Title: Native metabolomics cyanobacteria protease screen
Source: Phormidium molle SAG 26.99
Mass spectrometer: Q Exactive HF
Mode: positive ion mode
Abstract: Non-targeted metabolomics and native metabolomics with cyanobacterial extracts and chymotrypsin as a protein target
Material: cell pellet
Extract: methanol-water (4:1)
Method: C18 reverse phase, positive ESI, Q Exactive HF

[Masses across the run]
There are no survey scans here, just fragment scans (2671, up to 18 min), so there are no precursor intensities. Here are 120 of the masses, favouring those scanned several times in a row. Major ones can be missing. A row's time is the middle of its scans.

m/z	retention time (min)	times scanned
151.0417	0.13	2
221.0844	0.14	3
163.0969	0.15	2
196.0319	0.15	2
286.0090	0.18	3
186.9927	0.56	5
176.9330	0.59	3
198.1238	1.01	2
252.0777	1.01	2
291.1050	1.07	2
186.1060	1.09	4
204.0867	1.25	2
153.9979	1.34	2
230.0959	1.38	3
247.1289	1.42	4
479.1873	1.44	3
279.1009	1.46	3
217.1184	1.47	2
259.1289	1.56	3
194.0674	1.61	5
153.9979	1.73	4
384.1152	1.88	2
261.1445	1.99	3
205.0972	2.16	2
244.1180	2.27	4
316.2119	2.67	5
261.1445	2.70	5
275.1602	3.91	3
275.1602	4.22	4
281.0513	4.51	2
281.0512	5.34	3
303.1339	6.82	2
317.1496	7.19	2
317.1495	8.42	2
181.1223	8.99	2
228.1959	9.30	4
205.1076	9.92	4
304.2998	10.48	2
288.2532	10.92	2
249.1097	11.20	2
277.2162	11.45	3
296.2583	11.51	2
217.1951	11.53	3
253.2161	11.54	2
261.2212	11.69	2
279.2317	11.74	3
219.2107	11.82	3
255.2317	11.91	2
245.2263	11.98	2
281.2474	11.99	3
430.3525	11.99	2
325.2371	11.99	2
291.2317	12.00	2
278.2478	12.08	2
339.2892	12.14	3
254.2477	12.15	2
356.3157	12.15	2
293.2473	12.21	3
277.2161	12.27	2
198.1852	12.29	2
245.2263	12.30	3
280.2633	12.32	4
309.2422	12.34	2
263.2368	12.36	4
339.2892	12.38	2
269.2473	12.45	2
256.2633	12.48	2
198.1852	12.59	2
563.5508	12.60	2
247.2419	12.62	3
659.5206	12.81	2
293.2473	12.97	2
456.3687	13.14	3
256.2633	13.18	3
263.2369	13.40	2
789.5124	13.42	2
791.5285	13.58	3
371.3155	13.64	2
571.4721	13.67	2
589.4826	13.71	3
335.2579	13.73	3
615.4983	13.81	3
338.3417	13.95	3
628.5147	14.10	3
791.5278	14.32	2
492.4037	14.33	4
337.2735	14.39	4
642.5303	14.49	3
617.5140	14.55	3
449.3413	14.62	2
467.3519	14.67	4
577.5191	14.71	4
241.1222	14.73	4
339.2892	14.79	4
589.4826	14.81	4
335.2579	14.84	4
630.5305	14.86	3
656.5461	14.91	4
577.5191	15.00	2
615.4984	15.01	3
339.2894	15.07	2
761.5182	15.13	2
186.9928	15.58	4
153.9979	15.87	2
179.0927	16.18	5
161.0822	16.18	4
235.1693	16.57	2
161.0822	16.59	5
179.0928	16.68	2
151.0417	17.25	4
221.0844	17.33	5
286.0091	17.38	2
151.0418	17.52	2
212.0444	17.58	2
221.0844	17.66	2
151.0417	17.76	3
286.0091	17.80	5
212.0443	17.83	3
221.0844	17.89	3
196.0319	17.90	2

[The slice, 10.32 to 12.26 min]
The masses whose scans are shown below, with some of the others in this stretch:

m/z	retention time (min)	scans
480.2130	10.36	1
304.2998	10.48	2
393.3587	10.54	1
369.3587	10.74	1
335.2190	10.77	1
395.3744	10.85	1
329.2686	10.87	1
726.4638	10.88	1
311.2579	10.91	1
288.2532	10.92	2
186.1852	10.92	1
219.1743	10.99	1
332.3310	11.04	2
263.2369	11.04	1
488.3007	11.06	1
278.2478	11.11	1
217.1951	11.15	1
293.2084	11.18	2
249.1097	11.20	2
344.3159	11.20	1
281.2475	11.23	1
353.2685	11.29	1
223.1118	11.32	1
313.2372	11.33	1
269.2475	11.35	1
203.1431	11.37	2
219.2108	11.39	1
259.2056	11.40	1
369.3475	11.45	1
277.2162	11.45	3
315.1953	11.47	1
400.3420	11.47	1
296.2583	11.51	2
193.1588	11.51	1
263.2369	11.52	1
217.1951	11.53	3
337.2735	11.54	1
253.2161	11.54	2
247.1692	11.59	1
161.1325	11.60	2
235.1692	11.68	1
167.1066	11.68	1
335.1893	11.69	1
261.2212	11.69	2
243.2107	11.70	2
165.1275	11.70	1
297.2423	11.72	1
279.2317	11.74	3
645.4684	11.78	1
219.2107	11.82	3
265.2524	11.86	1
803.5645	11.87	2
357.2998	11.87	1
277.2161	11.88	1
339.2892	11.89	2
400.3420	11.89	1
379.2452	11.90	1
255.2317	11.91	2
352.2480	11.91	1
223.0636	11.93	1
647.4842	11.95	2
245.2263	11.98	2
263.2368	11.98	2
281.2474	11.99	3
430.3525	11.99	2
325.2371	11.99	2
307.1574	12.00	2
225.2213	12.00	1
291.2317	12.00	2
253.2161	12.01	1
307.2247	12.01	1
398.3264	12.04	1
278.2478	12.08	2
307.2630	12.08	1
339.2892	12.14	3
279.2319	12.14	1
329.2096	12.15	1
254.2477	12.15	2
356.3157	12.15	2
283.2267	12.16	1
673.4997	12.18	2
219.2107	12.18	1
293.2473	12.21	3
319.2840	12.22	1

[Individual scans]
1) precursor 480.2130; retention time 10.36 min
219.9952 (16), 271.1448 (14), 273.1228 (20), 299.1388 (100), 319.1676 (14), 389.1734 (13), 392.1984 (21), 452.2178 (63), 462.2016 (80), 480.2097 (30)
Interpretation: C26H30N3O6+; most likely C26H29N3O6 as [M+H]+. No structure assigned.

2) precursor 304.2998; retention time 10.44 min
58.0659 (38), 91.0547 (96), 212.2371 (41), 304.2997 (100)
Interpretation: Peaks explained: 212.2371 C14H30N+, 91.0547 C7H7+, 58.0659 C3H8N+. [M]+ of C21H38N: Benzododecinium, CCCCCCCCCCCC[N+](C)(C)Cc1ccccc1, or an isomer much like it. (p = 0.97) Class: Benzene and substituted derivatives.

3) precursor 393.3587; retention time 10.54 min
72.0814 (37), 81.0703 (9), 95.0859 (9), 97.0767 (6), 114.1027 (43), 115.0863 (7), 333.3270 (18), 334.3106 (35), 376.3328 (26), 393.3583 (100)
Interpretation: Peaks explained: 376.3328 C23H42N3O+, 334.3106 C22H40NO+, 114.1027 C5H12N3+, 72.0814 C4H10N+. C23H45N4O+; most likely C23H44N4O as [M+H]+. No structure assigned. (p = 0.91)

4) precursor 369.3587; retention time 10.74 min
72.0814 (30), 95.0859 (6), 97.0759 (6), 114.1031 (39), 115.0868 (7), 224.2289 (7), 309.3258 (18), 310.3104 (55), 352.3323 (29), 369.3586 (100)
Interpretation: C21H45N4O+; most likely C21H44N4O as [M+H]+. No structure assigned. (p = 0.96) Class: Carboximidic acids and derivatives.

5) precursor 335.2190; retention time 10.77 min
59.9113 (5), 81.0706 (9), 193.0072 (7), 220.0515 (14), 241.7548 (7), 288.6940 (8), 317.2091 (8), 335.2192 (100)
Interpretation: Composition C18H32NaO4+; not identified further. Another ion of the same compound would help confirm this.

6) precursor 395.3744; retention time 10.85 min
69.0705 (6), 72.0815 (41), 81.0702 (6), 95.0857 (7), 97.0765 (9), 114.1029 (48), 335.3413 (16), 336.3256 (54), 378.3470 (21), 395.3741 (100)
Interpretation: C23H47N4O+; most likely C23H46N4O as [M+H]+. No structure assigned. (p = 0.96)

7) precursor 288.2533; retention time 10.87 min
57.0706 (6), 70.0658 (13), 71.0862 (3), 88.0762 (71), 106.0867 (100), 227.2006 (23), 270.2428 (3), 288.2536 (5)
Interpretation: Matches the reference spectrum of Lauryl diethanolamide. Formula C16H33NO3, ion [M+H]+, structure CCCCCCCCCCCC(=O)N(CCO)CCO. The spectrum does not place double bonds or branches. Belongs to Lipids and lipid-like molecules > Fatty Acyls.

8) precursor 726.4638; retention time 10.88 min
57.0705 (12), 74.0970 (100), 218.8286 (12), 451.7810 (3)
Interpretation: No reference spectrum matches. Formula candidates: C35H68NO14+, score 0.55. Fragments with one fitting formula: 74.0970 C4H12N+.

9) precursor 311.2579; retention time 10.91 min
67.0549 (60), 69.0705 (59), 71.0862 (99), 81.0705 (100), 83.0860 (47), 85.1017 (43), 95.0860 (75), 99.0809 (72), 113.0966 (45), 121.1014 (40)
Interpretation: Composition C19H35O3+; not identified further. (p = 1.00)

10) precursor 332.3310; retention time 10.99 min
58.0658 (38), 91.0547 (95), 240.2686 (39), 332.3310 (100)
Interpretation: [M]+ of C23H42N: Benzyl-dimethyl-tetradecylammonium, CCCCCCCCCCCCCC[N+](C)(C)Cc1ccccc1, or an isomer much like it. (p = 0.97) Class: Benzene and substituted derivatives.

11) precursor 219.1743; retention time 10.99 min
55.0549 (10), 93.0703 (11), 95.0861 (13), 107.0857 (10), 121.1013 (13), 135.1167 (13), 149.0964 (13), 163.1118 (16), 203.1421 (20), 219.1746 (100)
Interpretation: Assigned product ions: 163.1118 C11H15O+, 149.0964 C10H13O+, 135.1167 C10H15+, 121.1013 C9H13+, 95.0861 C7H11+, 93.0703 C7H9+. Composition C15H23O+; not identified further. (p = 1.00)

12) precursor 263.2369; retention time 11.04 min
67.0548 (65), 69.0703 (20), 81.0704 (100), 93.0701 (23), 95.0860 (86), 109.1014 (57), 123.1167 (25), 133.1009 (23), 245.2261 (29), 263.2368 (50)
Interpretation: Composition C18H31O+; not identified further. (p = 1.00)

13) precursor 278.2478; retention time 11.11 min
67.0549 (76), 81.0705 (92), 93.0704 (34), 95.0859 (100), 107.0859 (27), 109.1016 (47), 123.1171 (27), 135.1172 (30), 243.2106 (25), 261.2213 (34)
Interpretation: Composition C18H32NO+; not identified further. (p = 0.98) Class: Fatty Acyls.

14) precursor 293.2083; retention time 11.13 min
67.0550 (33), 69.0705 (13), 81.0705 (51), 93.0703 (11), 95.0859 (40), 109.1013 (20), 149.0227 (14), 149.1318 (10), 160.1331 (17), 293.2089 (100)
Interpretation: Composition C16H30NaO3+; not identified further. Another ion of the same compound would help confirm this. (p = 0.96)

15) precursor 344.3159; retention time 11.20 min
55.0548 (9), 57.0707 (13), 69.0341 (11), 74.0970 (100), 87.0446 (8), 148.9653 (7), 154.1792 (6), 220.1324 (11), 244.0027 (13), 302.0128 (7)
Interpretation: Fragment formulas: 74.0970 C4H12N+, 69.0341 C4H5O+, 57.0707 C4H9+. Composition C20H42NO3+; not identified further. (p = 0.99).
Chance of each structure for C20H38O3 [M+NH4]+: 0.10 octadec-9-enyl 2-hydroxyacetate, CCCCCCCCC=CCCCCCCCCOC(=O)CO; 0.90 none of these

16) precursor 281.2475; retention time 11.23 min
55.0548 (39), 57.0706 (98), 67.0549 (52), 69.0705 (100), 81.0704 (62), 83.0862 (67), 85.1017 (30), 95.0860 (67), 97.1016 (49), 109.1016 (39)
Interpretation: Fragments: 69.0705 C5H9+, 57.0706 C4H9+. Composition C18H33O2+; not identified further. (p = 1.00) Class: Fatty Acyls.

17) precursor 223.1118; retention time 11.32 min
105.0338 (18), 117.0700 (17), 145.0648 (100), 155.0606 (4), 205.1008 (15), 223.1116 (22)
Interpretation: Fragment formulas: 205.1008 C16H13+, 145.0648 C10H9O+, 117.0700 C9H9+, 105.0338 C7H5O+. C16H15O+; most likely C16H14O as [M+H]+. No structure assigned. (p = 0.95).
Chance of each structure for C16H14O [M+H]+: 0.09 4-phenyl-3,4-dihydro-2H-naphthalen-1-one, O=C1CCC(c2ccccc2)c2ccccc21; 0.07 Dypnone, CC(=CC(=O)c1ccccc1)c1ccccc1; 0.84 none of these

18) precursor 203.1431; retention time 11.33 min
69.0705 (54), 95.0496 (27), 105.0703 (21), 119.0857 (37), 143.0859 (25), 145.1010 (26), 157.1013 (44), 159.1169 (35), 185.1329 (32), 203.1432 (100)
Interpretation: Composition C14H19O+; not identified further. (p = 1.00)

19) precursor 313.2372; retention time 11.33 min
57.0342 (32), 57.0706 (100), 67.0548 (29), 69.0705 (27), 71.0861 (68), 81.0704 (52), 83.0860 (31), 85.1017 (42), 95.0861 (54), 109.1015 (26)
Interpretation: Composition C18H33O4+; not identified further. (p = 0.95)

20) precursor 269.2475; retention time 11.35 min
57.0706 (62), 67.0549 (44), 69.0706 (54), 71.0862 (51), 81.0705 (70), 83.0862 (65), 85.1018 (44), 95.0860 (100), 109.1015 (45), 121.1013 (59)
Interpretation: Fragment formulas: 95.0860 C7H11+, 81.0705 C6H9+. Composition C17H33O2+; not identified further. (p = 1.00)

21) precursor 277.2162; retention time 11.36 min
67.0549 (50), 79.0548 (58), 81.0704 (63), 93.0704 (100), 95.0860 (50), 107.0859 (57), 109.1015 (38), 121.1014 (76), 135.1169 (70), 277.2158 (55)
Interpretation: Composition C18H29O2+; not identified further. (p = 1.00)

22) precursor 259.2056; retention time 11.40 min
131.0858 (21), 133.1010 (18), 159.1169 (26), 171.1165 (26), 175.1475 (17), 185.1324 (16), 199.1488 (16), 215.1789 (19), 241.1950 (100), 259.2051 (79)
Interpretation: Composition C18H27O+; not identified further. (p = 1.00)

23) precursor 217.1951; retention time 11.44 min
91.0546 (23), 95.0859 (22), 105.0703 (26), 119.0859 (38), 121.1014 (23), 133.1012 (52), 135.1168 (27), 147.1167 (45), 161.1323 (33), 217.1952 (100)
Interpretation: Peaks explained: 147.1167 C11H15+, 133.1012 C10H13+, 119.0859 C9H11+. Composition C16H25+; not identified further. (p = 1.00)

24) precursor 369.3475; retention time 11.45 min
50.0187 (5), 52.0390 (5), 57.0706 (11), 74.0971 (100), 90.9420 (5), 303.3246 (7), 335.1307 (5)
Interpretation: Best ion formula, uncertain: C22H45N2O2+. (p = 0.85)

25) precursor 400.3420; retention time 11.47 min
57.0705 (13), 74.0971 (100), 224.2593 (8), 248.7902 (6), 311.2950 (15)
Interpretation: Peaks explained: 311.2950 C20H39O2+, 74.0971 C4H12N+, 57.0705 C4H9+. Composition C23H46NO4+; not identified further. (p = 0.99)

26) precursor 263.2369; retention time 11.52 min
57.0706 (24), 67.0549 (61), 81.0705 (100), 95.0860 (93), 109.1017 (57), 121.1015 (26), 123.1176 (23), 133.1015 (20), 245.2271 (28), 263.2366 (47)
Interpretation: Composition C18H31O+; not identified further. (p = 1.00) Class: Fatty Acyls.

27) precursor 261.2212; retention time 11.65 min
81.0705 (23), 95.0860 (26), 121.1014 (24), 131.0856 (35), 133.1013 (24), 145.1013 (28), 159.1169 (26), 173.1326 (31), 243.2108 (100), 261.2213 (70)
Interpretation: Assigned ions: 243.2108 C18H27+, 173.1326 C13H17+, 159.1169 C12H15+, 145.1013 C11H13+, 131.0856 C10H11+, 95.0860 C7H11+. Tentatively the lipid FA 18:3 (C18H30O2, [M+H-H2O]+). (p = 0.53)

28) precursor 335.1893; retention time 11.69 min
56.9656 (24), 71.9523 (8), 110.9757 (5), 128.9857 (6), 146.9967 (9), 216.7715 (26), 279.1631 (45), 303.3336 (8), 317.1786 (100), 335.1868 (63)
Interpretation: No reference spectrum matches. Formula candidates: C19H28ClN2O+, score 0.09. Neutral losses: H2O to 317.1786.

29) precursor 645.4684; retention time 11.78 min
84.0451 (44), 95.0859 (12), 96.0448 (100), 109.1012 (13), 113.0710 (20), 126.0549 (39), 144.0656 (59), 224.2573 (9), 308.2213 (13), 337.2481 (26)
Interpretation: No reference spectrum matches. No formula scored well. Fragments with one fitting formula: 144.0656 C6H10NO3+, 126.0549 C6H8NO2+, 113.0710 C5H9N2O+, 96.0448 C5H6NO+, 84.0451 C4H6NO+. Often a marker: 84.0451 (glutamate or glutamine fragment); isomers are possible.

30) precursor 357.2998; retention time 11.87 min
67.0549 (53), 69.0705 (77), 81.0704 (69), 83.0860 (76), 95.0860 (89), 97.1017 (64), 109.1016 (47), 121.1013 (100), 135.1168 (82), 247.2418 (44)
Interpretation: Fragments: 135.1168 C10H15+, 121.1013 C9H13+, 95.0860 C7H11+, 83.0860 C6H11+, 81.0704 C6H9+, 69.0705 C5H9+. Tentatively the lipid MG 18:1 (C21H40O4, [M+H]+). (p = 0.51)

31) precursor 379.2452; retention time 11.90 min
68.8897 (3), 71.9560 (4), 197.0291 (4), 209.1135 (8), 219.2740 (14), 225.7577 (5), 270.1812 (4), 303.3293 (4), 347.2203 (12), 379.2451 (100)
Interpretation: Best ion formula, uncertain: C20H36NaO5+. Another ion of the same compound would help confirm this.

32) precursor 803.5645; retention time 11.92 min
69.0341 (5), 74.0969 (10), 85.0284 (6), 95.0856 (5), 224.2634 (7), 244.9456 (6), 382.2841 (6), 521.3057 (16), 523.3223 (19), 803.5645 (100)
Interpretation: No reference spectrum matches. No formula scored well. Fragments with one fitting formula: 95.0856 C7H11+, 85.0284 C4H5O2+, 74.0969 C4H12N+, 69.0341 C4H5O+.

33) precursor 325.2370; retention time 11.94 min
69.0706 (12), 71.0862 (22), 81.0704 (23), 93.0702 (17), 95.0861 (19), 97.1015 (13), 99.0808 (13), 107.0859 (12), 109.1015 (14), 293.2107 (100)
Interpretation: Composition C19H33O4+; not identified further. (p = 1.00)

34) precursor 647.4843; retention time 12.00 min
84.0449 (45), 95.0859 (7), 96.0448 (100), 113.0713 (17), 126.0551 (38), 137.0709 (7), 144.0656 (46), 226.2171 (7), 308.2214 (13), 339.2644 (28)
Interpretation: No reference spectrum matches. No formula scored well. Fragments with one fitting formula: 144.0656 C6H10NO3+, 126.0551 C6H8NO2+, 113.0713 C5H9N2O+, 96.0448 C5H6NO+, 84.0449 C4H6NO+. Often a marker: 84.0449 (glutamate or glutamine fragment); isomers are possible.

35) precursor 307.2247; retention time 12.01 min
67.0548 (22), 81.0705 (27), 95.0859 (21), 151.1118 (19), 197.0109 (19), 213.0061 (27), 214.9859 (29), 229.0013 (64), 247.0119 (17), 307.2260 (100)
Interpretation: Composition C17H32NaO3+; not identified further. Another ion of the same compound would help confirm this. Some main peaks are unassigned, so the spectrum may be mixed.

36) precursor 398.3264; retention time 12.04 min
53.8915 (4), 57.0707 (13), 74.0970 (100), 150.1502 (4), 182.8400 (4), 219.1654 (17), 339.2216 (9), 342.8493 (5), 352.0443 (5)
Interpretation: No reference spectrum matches. Formula candidates: C23H44NO4+, score 0.37. Fragments with one fitting formula: 74.0970 C4H12N+.

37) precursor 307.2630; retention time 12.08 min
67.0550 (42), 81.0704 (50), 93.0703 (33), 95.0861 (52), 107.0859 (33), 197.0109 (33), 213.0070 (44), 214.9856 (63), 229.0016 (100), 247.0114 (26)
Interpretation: Composition C20H35O2+; not identified further. (p = 0.99)

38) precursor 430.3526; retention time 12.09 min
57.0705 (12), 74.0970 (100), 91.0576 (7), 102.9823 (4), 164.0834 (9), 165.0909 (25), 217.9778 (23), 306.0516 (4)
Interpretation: Best ion formula, uncertain: C24H48NO5+. Another ion of the same compound would help confirm this. (p = 0.85)

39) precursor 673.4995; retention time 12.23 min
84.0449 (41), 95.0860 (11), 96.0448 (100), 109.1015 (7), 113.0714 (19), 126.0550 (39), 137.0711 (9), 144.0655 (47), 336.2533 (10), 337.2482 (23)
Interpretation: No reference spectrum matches. No formula scored well. Fragments with one fitting formula: 144.0655 C6H10NO3+, 126.0550 C6H8NO2+, 113.0714 C5H9N2O+, 96.0448 C5H6NO+, 84.0449 C4H6NO+. Often a marker: 84.0449 (glutamate or glutamine fragment); isomers are possible.

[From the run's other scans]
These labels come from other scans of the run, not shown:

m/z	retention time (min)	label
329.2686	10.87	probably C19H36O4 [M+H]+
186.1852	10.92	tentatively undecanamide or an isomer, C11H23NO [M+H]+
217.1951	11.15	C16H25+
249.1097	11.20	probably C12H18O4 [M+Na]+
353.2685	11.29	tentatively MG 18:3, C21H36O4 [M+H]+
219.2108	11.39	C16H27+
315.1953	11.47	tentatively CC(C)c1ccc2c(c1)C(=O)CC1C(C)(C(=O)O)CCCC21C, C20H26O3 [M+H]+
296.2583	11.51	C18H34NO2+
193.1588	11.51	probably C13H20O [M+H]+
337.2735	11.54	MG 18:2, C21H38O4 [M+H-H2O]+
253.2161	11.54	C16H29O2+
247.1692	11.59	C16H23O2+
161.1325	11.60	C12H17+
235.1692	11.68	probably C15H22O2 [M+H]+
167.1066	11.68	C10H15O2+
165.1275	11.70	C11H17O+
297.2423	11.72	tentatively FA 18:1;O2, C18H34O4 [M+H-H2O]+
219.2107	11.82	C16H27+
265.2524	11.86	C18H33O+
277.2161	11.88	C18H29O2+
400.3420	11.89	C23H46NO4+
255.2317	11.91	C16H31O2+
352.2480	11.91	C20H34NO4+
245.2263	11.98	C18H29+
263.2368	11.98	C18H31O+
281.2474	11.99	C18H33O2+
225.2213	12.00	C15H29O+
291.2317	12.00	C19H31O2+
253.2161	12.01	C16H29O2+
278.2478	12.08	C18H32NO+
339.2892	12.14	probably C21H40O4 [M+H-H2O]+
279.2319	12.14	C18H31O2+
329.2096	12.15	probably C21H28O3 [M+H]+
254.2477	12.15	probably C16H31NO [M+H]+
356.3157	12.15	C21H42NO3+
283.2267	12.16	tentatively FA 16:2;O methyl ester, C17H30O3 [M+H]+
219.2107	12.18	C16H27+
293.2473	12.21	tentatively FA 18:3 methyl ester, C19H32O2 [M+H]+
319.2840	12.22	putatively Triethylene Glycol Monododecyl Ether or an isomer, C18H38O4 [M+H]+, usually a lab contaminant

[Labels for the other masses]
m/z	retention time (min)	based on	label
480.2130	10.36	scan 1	probably C26H29N3O6 [M+H]+
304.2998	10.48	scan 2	Benzododecinium or an isomer, C21H38N [M]+, usually a lab contaminant
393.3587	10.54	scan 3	probably C23H44N4O [M+H]+
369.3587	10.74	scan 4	probably C21H44N4O [M+H]+
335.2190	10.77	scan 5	probably C18H32NaO4+
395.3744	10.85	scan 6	probably C23H46N4O [M+H]+
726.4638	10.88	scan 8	unknown
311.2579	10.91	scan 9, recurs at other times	C19H35O3+ (perhaps background, or a peak's tail)
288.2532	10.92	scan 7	putatively Lauryl diethanolamide or an isomer, C16H33NO3 [M+H]+, usually a lab contaminant
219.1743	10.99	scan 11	C15H23O+
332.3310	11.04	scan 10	Benzyl-dimethyl-tetradecylammonium or an isomer, C23H42N [M]+, usually a lab contaminant
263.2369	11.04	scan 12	C18H31O+
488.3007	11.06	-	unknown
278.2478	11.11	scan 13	C18H32NO+
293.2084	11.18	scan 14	probably C16H30NaO3+
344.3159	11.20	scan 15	C20H42NO3+
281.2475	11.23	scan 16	C18H33O2+
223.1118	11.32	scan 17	probably C16H14O [M+H]+
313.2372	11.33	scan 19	C18H33O4+
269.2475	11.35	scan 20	C17H33O2+
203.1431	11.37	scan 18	C14H19O+
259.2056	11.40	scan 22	C18H27O+
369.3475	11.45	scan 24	tentatively C22H45N2O2+
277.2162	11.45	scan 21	C18H29O2+
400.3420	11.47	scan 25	C23H46NO4+
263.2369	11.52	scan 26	C18H31O+
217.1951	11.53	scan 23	C16H25+
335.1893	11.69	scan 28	unknown
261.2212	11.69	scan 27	tentatively FA 18:3, C18H30O2 [M+H-H2O]+
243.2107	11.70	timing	probably [M+H-2H2O]+ of the molecule that gives 261.2212 (tentatively FA 18:3)
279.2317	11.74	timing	probably [M+H]+ of the molecule that gives 261.2212 (tentatively FA 18:3)
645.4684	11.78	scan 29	unknown
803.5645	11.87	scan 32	unknown
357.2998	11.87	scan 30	tentatively MG 18:1, C21H40O4 [M+H]+
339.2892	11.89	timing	probably [M+H-H2O]+ of the molecule that gives 357.2998 (tentatively MG 18:1)
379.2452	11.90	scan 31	tentatively C20H36NaO5+
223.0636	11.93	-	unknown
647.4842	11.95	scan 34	unknown
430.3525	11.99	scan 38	tentatively C24H48NO5+
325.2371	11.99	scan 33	C19H33O4+
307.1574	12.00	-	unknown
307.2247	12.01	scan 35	probably C17H32NaO3+ (the spectrum may be mixed)
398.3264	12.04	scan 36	unknown
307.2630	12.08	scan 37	C20H35O2+
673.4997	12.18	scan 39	unknown

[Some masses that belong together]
- At 11.69 min, 3 masses probably come from one molecule, tentatively FA 18:3 (C18H30O2): 261.2212 [M+H-H2O]+, 279.2317 [M+H]+ and 243.2107 [M+H-2H2O]+.
- At 11.87 min, 2 masses probably come from one molecule, tentatively MG 18:1 (C21H40O4): 357.2998 [M+H]+ and 339.2892 [M+H-H2O]+.